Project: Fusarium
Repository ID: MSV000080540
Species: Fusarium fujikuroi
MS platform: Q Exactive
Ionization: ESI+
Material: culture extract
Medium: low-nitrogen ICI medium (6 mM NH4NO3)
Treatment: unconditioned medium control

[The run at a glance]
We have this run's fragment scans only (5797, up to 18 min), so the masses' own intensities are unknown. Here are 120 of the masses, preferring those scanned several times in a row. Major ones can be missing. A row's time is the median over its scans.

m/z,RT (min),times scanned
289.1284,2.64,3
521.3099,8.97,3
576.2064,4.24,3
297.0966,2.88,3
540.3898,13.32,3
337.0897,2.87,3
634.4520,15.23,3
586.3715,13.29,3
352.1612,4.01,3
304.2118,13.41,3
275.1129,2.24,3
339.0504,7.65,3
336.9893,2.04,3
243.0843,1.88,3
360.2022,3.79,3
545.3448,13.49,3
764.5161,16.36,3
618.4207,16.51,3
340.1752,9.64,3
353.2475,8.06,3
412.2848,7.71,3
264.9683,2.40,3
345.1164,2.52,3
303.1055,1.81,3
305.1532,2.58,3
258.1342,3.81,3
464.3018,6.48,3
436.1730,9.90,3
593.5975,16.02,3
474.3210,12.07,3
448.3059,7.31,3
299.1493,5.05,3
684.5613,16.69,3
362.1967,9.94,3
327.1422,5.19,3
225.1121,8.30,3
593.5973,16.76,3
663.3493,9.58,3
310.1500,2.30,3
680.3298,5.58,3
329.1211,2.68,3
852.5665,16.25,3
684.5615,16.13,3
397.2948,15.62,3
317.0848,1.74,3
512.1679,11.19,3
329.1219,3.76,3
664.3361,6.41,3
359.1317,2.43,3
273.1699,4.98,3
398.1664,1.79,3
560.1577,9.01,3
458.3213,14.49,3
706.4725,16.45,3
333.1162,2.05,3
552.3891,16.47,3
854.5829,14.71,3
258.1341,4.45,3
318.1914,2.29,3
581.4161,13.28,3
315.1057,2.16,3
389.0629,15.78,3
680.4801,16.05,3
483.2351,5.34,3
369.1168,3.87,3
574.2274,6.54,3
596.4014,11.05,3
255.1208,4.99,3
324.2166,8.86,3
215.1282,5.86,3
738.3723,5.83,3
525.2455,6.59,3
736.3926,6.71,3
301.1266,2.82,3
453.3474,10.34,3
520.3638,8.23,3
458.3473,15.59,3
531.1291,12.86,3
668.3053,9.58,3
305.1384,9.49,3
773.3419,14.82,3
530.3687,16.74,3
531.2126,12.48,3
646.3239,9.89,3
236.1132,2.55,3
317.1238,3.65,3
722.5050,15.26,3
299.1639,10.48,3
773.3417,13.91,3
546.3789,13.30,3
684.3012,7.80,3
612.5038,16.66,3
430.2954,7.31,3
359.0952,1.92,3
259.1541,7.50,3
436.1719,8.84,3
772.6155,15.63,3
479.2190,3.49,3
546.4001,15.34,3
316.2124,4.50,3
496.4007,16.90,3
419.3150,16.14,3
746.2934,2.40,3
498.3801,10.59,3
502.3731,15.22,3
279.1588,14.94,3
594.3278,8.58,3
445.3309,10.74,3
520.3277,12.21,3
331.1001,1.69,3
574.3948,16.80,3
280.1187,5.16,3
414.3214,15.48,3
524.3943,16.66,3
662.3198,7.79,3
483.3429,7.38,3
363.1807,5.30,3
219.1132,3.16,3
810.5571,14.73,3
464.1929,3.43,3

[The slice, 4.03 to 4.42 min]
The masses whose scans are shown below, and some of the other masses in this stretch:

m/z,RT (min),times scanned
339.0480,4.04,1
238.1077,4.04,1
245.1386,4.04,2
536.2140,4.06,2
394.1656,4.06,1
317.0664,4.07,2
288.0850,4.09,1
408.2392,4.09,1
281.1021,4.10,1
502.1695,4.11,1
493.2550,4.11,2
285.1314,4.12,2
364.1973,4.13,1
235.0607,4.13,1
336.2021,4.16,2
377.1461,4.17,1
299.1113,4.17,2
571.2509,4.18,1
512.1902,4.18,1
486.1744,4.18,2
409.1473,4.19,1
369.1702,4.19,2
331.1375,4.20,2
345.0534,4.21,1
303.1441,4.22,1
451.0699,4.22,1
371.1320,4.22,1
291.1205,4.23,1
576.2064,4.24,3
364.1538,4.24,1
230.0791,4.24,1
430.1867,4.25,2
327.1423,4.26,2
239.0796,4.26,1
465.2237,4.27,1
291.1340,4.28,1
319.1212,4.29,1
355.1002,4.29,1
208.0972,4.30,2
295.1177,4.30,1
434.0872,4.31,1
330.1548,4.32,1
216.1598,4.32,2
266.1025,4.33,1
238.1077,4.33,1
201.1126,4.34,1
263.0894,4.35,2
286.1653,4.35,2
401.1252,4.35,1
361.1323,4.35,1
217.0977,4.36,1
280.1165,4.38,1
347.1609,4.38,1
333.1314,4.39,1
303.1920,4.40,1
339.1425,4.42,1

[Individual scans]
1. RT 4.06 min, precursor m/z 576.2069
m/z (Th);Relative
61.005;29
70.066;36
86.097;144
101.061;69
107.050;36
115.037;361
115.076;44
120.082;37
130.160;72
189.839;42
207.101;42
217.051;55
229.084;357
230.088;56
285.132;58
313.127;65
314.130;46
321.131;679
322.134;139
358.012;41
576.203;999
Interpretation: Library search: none. No formula scored well. By mass alone: 130.160 C8H20N+, 120.082 C8H10N+, 115.076 C6H11O2+, 107.050 C7H7O+, 101.061 C5H9O2+, 86.097 C5H12N+, 70.066 C4H8N+. Commonly read as 86.097 (leucine or isoleucine immonium), though other structures fit.

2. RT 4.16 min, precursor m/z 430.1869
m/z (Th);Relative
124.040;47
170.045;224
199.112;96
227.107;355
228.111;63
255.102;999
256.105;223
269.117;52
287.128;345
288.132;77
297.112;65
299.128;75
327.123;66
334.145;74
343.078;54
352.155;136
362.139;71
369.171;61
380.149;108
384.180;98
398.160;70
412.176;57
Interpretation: Likely formula C23H27NO7 ([M+H]+, ion C23H28NO7+).
Peak assignments: 124.040 C6H6NO2+; 170.045 C7H8NO4+; 199.112 C14H15O+; 227.107 C15H15O2+; 255.102 C16H15O3+; 269.117 C17H17O3+; 287.128 C17H19O4+; 297.112 C18H17O4+; 299.128 C18H19O4+; 327.123 C19H19O5+; 334.145 C21H20NO3+; 352.155 C21H22NO4+ (C2H6O3 lost); 362.139 C22H20NO4+; 369.171 C22H25O5+ (CH3NO2 lost); 380.149 C22H22NO5+; 384.180 C22H26NO5+ (CH2O2 lost); 398.160 C22H24NO6+ (CH4O lost); 412.176 C23H26NO6+ (H2O lost)

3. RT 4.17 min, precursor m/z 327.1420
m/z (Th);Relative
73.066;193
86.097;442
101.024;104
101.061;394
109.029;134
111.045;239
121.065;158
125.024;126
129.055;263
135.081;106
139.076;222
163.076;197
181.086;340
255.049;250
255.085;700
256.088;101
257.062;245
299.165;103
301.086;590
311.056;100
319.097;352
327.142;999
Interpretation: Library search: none. No formula scored well. Neutral losses: C6H10O4 to 181.086. By mass alone: 135.081 C9H11O+, 111.045 C6H7O2+, 109.029 C6H5O2+, 101.061 C5H9O2+, 101.024 C4H5O3+, 86.097 C5H12N+, 73.066 C4H9O+. Commonly read as 86.097 (leucine or isoleucine immonium), though other structures fit.

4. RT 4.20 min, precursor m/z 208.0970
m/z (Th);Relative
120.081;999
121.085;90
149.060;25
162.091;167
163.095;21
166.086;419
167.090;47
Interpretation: Putatively N-acetylphenylalanine (C11H13NO3, [M+H]+): CC(=O)NC(Cc1ccccc1)C(=O)O Regioisomers cannot be ruled out by MS2. Compound class: Carboxylic acids and derivatives.
Peak assignments: 120.081 C8H10N+ phenylalanine immonium; 149.060 C9H9O2+ (C2H5NO lost); 162.091 C10H12NO+ (CH2O2 lost); 166.086 C9H12NO2+ (C2H2O lost)

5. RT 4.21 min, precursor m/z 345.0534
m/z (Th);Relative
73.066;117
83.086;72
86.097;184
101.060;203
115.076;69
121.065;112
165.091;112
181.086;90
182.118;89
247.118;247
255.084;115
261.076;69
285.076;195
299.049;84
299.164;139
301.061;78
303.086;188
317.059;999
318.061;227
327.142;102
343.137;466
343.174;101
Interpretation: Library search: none. No formula scored well. Neutral losses: CO to 317.059. By mass alone: 101.060 C5H9O2+, 86.097 C5H12N+, 83.086 C6H11+, 73.066 C4H9O+. Commonly read as 86.097 (leucine or isoleucine immonium), though other structures fit.

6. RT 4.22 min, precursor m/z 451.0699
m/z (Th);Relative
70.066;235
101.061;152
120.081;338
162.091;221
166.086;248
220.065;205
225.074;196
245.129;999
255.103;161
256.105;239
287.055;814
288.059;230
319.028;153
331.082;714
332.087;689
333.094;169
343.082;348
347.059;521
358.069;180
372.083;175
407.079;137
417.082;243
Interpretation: Likely metal adduct ion.

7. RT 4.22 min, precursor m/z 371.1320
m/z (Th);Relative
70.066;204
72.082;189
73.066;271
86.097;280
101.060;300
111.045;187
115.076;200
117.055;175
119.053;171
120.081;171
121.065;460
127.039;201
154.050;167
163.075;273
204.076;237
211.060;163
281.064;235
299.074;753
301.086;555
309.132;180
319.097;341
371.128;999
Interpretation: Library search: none. No formula scored well. By mass alone: 120.081 C8H10N+, 117.055 C5H9O3+, 101.060 C5H9O2+, 86.097 C5H12N+, 73.066 C4H9O+, 72.082 C4H10N+, 70.066 C4H8N+. Commonly read as 120.081 (phenylalanine immonium), 86.097 (leucine or isoleucine immonium), 70.066 (proline immonium), though other structures fit.

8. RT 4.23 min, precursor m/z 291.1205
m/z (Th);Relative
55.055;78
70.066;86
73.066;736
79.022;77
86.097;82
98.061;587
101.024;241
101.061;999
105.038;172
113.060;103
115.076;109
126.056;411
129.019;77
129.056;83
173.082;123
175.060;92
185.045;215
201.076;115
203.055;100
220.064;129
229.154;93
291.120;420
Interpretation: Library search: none. No formula scored well. By mass alone: 129.056 C6H9O3+, 126.056 C6H8NO2+, 115.076 C6H11O2+, 113.060 C6H9O2+, 101.061 C5H9O2+, 101.024 C4H5O3+, 98.061 C5H8NO+, 86.097 C5H12N+, 73.066 C4H9O+, 70.066 C4H8N+, 55.055 C4H7+.

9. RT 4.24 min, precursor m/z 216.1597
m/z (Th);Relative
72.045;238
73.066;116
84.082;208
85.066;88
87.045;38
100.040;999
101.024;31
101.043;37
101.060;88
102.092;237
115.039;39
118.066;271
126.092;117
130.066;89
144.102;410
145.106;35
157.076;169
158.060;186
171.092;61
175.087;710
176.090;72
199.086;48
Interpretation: Likely formula C11H21NO3 ([M+H]+, ion C11H22NO3+). Class: Fatty Acyls.
Peak assignments: 72.045 C3H6NO+; 73.066 C4H9O+; 84.082 C5H10N+; 85.066 C5H9O+; 100.040 C4H6NO2+; 101.060 C5H9O2+; 102.092 C5H12NO+; 118.066 C8H8N+; 126.092 C7H12NO+ (C4H10O2 lost); 144.102 C7H14NO2+ (C4H8O lost)

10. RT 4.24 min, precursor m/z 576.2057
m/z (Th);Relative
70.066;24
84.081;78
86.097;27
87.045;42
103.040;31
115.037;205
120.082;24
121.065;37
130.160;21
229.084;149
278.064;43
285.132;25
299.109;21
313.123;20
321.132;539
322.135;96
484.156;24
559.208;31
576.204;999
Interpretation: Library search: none. No formula scored well. By mass alone: 103.040 C4H7O3+, 87.045 C4H7O2+, 84.081 C5H10N+.

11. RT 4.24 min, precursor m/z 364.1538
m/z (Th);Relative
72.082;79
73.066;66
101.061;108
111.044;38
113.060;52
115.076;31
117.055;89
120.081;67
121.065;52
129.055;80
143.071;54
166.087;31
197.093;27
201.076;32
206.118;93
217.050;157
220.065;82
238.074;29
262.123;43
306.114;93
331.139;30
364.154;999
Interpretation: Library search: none. Candidate ion formulas, none certain: C14H26N3O6S+ 0.19. By mass alone: 120.081 C8H10N+, 117.055 C5H9O3+, 101.061 C5H9O2+, 73.066 C4H9O+, 72.082 C4H10N+. Commonly read as 120.081 (phenylalanine immonium), though other structures fit.

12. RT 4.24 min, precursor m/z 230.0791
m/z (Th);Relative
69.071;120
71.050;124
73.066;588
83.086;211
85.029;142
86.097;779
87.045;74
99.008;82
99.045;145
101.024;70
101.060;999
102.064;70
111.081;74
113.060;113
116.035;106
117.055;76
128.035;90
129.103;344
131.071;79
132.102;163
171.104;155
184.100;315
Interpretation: Comes out with scan 4, and the two masses fit one molecule, C11H13NO3, as [M+H]+ there and [M+Na]+ here. Likely N-acetylphenylalanine, CC(=O)NC(Cc1ccccc1)C(=O)O (C11H13NO3, [M+Na]+). Class: Carboxylic acids and derivatives. Another ion of the same compound would help confirm this.
Peak assignments: 69.071 C5H9+; 71.050 C4H7O+; 73.066 C4H9O+; 83.086 C6H11+; 85.029 C4H5O2+; 87.045 C4H7O2+; 99.008 C4H3O3+; 99.045 C5H7O2+; 101.024 C4H5O3+; 101.060 C5H9O2+; 111.081 C7H11O+; 113.060 C6H9O2+; 116.035 C4H6NO3+; 117.055 C5H9O3+; 128.035 C5H6NO3+; 131.071 C6H11O3+ (C5H2NNa lost)

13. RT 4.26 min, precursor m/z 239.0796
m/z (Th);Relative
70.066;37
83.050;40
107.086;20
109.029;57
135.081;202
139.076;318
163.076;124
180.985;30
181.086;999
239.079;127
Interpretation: Likely formula C12H12N2O2 ([M+Na]+, ion C12H12N2NaO2+). Another ion of the same compound would help confirm this.
Peak assignments: 83.050 C5H7O+; 109.029 C6H5O2+; 135.081 C9H11O+; 139.076 C8H11O2+; 163.076 C10H11O2+ (C2HN2Na lost); 181.086 C11H12NNa+•; 239.079 C12H12N2NaO2+ (precursor)

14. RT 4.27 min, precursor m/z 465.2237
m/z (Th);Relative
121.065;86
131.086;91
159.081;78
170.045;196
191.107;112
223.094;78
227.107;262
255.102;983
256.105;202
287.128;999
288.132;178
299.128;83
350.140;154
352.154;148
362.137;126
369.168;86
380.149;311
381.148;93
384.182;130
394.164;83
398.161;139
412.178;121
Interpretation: Ion formula probably C23H33N2O8+.
Peak assignments: 121.065 C8H9O+; 131.086 C10H11+; 159.081 C11H11O+; 170.045 C7H8NO4+; 191.107 C12H15O2+; 223.094 C7H15N2O6+; 227.107 C15H15O2+; 255.102 C16H15O3+; 287.128 C17H19O4+; 299.128 C18H19O4+; 350.140 C21H20NO4+; 352.154 C21H22NO4+; 362.137 C19H22O7+•; 369.168 C17H25N2O7+ (C6H8O lost); 380.149 C22H22NO5+; 384.182 C22H26NO5+; 398.161 C22H24NO6+; 412.178 C23H26NO6+ (2 H2O + NH3 lost)

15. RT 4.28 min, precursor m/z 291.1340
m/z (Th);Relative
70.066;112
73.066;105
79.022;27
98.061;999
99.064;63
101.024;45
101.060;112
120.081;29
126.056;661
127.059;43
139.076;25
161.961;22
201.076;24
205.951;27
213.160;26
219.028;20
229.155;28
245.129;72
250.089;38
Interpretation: Likely formula C15H18N2O4 ([M+H]+, ion C15H19N2O4+). Class: Carboxylic acids and derivatives.
Candidates for C15H18N2O4 [M+H]+, with the chance of each: O=CN1CCCC1C(=O)NC(Cc1ccccc1)C(=O)O (in silico): 0.13; O=C(CN1CCCC1=O)NC(Cc1ccccc1)C(=O)O: 0.05; none of these: 0.82
Peak assignments: 70.066 C4H8N+; 73.066 C4H9O+; 98.061 C5H8NO+; 101.024 C4H5O3+; 101.060 C5H9O2+; 126.056 C6H8NO2+; 245.129 C14H17N2O2+ (CH2O2 lost)

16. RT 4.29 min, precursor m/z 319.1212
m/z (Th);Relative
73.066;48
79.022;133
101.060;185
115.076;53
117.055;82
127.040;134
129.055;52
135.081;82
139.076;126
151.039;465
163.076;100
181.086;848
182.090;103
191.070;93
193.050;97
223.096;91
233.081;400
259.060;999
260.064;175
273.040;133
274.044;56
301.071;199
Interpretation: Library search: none. No formula scored well. By mass alone: 129.055 C6H9O3+, 127.040 C6H7O3+, 117.055 C5H9O3+, 101.060 C5H9O2+.

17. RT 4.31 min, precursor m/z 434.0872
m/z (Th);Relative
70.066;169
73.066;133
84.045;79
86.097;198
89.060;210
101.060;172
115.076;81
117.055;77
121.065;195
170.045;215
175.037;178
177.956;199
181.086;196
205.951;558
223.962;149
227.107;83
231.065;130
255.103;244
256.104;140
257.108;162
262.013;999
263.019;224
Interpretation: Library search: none. Candidate ion formulas, none certain: C18H21NNaO8S+ 0.17. By mass alone: 117.055 C5H9O3+, 101.060 C5H9O2+, 89.060 C4H9O2+, 86.097 C5H12N+, 84.045 C4H6NO+, 73.066 C4H9O+, 70.066 C4H8N+. Commonly read as 89.060 (polyethylene glycol unit), 86.097 (leucine or isoleucine immonium), 70.066 (proline immonium), though other structures fit.

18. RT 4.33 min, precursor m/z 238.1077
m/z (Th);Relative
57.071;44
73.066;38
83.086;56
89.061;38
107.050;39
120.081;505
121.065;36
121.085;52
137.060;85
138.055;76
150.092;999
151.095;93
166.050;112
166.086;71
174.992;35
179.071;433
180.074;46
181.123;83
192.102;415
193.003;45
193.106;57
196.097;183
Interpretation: Tentative: N-Acetyl-O-methyltyrosine (C12H15NO4, [M+H]+), COc1ccc(CC(NC(C)=O)C(=O)O)cc1, or a close isomer. (Organic acids and derivatives > Carboxylic acids and derivatives).
Peak assignments: 121.065 C8H9O+; 137.060 C8H9O2+; 150.092 C9H12NO+ (C3H4O3 lost); 179.071 C10H11O3+ (C2H5NO lost); 192.102 C11H14NO2+ (CH2O2 lost); 196.097 C10H14NO3+ (C2H2O lost)

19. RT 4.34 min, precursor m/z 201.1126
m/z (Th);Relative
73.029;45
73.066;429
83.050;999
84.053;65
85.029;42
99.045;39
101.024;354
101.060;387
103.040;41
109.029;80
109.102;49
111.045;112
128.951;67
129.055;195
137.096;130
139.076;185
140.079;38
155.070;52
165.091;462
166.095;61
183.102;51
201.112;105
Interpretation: Composition C10H17O4+; not identified further.
Peak assignments: 73.029 C3H5O2+; 73.066 C4H9O+; 83.050 C5H7O+; 85.029 C4H5O2+; 101.024 C4H5O3+; 101.060 C5H9O2+; 103.040 C4H7O3+ (C6H10O lost); 109.029 C6H5O2+; 109.102 C8H13+ (C2H4O4 lost); 111.045 C6H7O2+ (C4H10O2 lost); 129.055 C6H9O3+ (C4H8O lost); 137.096 C9H13O+ (CH2O2 + H2O lost); 139.076 C8H11O2+ (C2H6O2 lost); 155.070 C8H11O3+ (C2H6O lost); 165.091 C10H13O2+ (2 H2O lost); 183.102 C10H15O3+ (H2O lost); 201.112 C10H17O4+ (precursor)

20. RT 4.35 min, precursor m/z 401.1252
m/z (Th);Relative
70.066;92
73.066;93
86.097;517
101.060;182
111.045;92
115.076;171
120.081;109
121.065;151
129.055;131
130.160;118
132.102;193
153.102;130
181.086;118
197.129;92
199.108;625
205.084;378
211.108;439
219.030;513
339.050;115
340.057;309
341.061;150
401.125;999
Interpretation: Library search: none. No formula scored well. By mass alone: 130.160 C8H20N+, 121.065 C8H9O+, 120.081 C8H10N+, 111.045 C6H7O2+, 101.060 C5H9O2+, 86.097 C5H12N+, 73.066 C4H9O+, 70.066 C4H8N+. Commonly read as 120.081 (phenylalanine immonium), 86.097 (leucine or isoleucine immonium), though other structures fit.

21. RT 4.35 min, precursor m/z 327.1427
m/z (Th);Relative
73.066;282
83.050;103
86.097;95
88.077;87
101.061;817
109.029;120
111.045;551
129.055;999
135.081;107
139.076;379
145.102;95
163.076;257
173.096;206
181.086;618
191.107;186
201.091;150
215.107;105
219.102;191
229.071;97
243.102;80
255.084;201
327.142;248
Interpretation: Ion formula probably C16H23O7+.
Peak assignments: 73.066 C4H9O+; 83.050 C5H7O+; 101.061 C5H9O2+; 109.029 C6H5O2+; 111.045 C6H7O2+; 129.055 C6H9O3+; 135.081 C9H11O+; 139.076 C8H11O2+; 145.102 C11H13+; 163.076 C10H11O2+; 173.096 C12H13O+; 181.086 C10H13O3+; 191.107 C12H15O2+; 201.091 C13H13O2+; 215.107 C14H15O2+; 219.102 C13H15O3+; 229.071 C10H13O6+ (C6H10O lost); 243.102 C15H15O3+; 327.142 C16H23O7+ (precursor)

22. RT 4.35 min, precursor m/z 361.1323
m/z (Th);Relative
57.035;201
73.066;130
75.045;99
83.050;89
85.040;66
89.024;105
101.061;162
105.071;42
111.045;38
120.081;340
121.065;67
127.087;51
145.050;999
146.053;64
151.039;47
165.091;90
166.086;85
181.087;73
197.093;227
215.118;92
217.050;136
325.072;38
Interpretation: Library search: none. No formula scored well. By mass alone: 120.081 C8H10N+, 101.061 C5H9O2+, 89.024 C3H5O3+, 85.040 C3H5N2O+, 83.050 C5H7O+, 75.045 C3H7O2+, 73.066 C4H9O+, 57.035 C3H5O+. Commonly read as 120.081 (phenylalanine immonium), though other structures fit.

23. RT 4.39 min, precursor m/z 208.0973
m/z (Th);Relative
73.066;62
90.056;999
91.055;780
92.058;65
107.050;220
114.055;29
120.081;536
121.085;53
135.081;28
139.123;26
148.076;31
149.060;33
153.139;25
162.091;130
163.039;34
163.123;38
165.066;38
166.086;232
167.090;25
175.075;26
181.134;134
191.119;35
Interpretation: Ion formula probably C11H14NO3+.
Candidates for C11H13NO3 [M+H]+, with the chance of each: phenylacetylalanine, CC(NC(=O)Cc1ccccc1)C(=O)O: 0.10; none of these: 0.90
Peak assignments: 73.066 C4H9O+; 90.056 C3H8NO2+; 91.055 C7H7+; 107.050 C7H7O+; 120.081 C8H10N+ (C3H4O3 lost); 162.091 C10H12NO+ (CH2O2 lost); 166.086 C9H12NO2+ (C2H2O lost)

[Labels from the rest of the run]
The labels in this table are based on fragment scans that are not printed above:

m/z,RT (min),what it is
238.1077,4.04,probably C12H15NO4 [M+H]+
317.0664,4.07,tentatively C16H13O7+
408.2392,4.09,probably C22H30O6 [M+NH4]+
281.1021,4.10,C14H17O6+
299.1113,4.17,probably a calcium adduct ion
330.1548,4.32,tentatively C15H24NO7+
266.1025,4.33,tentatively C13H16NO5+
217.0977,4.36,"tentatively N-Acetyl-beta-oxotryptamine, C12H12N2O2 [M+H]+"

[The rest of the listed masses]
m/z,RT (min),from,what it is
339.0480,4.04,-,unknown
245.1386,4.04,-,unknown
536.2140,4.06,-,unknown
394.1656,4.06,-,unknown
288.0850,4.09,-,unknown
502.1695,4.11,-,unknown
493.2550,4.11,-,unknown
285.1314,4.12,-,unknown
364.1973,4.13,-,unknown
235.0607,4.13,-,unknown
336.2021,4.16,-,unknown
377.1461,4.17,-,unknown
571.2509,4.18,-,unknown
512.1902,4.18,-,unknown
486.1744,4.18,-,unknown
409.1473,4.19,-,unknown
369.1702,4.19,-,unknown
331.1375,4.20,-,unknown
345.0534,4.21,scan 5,unknown
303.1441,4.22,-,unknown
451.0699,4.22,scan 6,probably a metal adduct ion
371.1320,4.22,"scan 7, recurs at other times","unknown (perhaps background, or a peak's tail)"
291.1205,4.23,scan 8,unknown
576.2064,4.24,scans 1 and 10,unknown
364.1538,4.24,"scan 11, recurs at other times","unknown (perhaps background, or a peak's tail)"
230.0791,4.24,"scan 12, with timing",probably [M+Na]+ of the molecule that gives 208.0972 (putatively N-acetylphenylalanine)
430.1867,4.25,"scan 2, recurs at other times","probably C23H27NO7 [M+H]+ (perhaps background, or a peak's tail)"
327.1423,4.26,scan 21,tentatively C16H23O7+
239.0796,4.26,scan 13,probably C12H12N2O2 [M+Na]+
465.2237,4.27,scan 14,tentatively C23H33N2O8+
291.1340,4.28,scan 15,probably C15H18N2O4 [M+H]+
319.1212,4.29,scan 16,unknown
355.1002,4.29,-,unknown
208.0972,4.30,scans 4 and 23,"putatively N-acetylphenylalanine, C11H13NO3 [M+H]+"
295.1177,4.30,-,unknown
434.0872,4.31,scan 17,unknown
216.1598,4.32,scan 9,probably C11H21NO3 [M+H]+
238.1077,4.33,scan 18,"tentatively N-Acetyl-O-methyltyrosine or an isomer, C12H15NO4 [M+H]+"
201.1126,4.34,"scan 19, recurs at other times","C10H17O4+ (perhaps background, or a peak's tail)"
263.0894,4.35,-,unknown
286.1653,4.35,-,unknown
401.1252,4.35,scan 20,unknown
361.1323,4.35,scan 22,unknown
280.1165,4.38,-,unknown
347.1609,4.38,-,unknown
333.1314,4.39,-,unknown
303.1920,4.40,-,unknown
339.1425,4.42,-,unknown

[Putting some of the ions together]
- At 4.30 min, 2 masses probably come from one molecule, putatively N-acetylphenylalanine (C11H13NO3): 208.0972 [M+H]+ and 230.0791 [M+Na]+.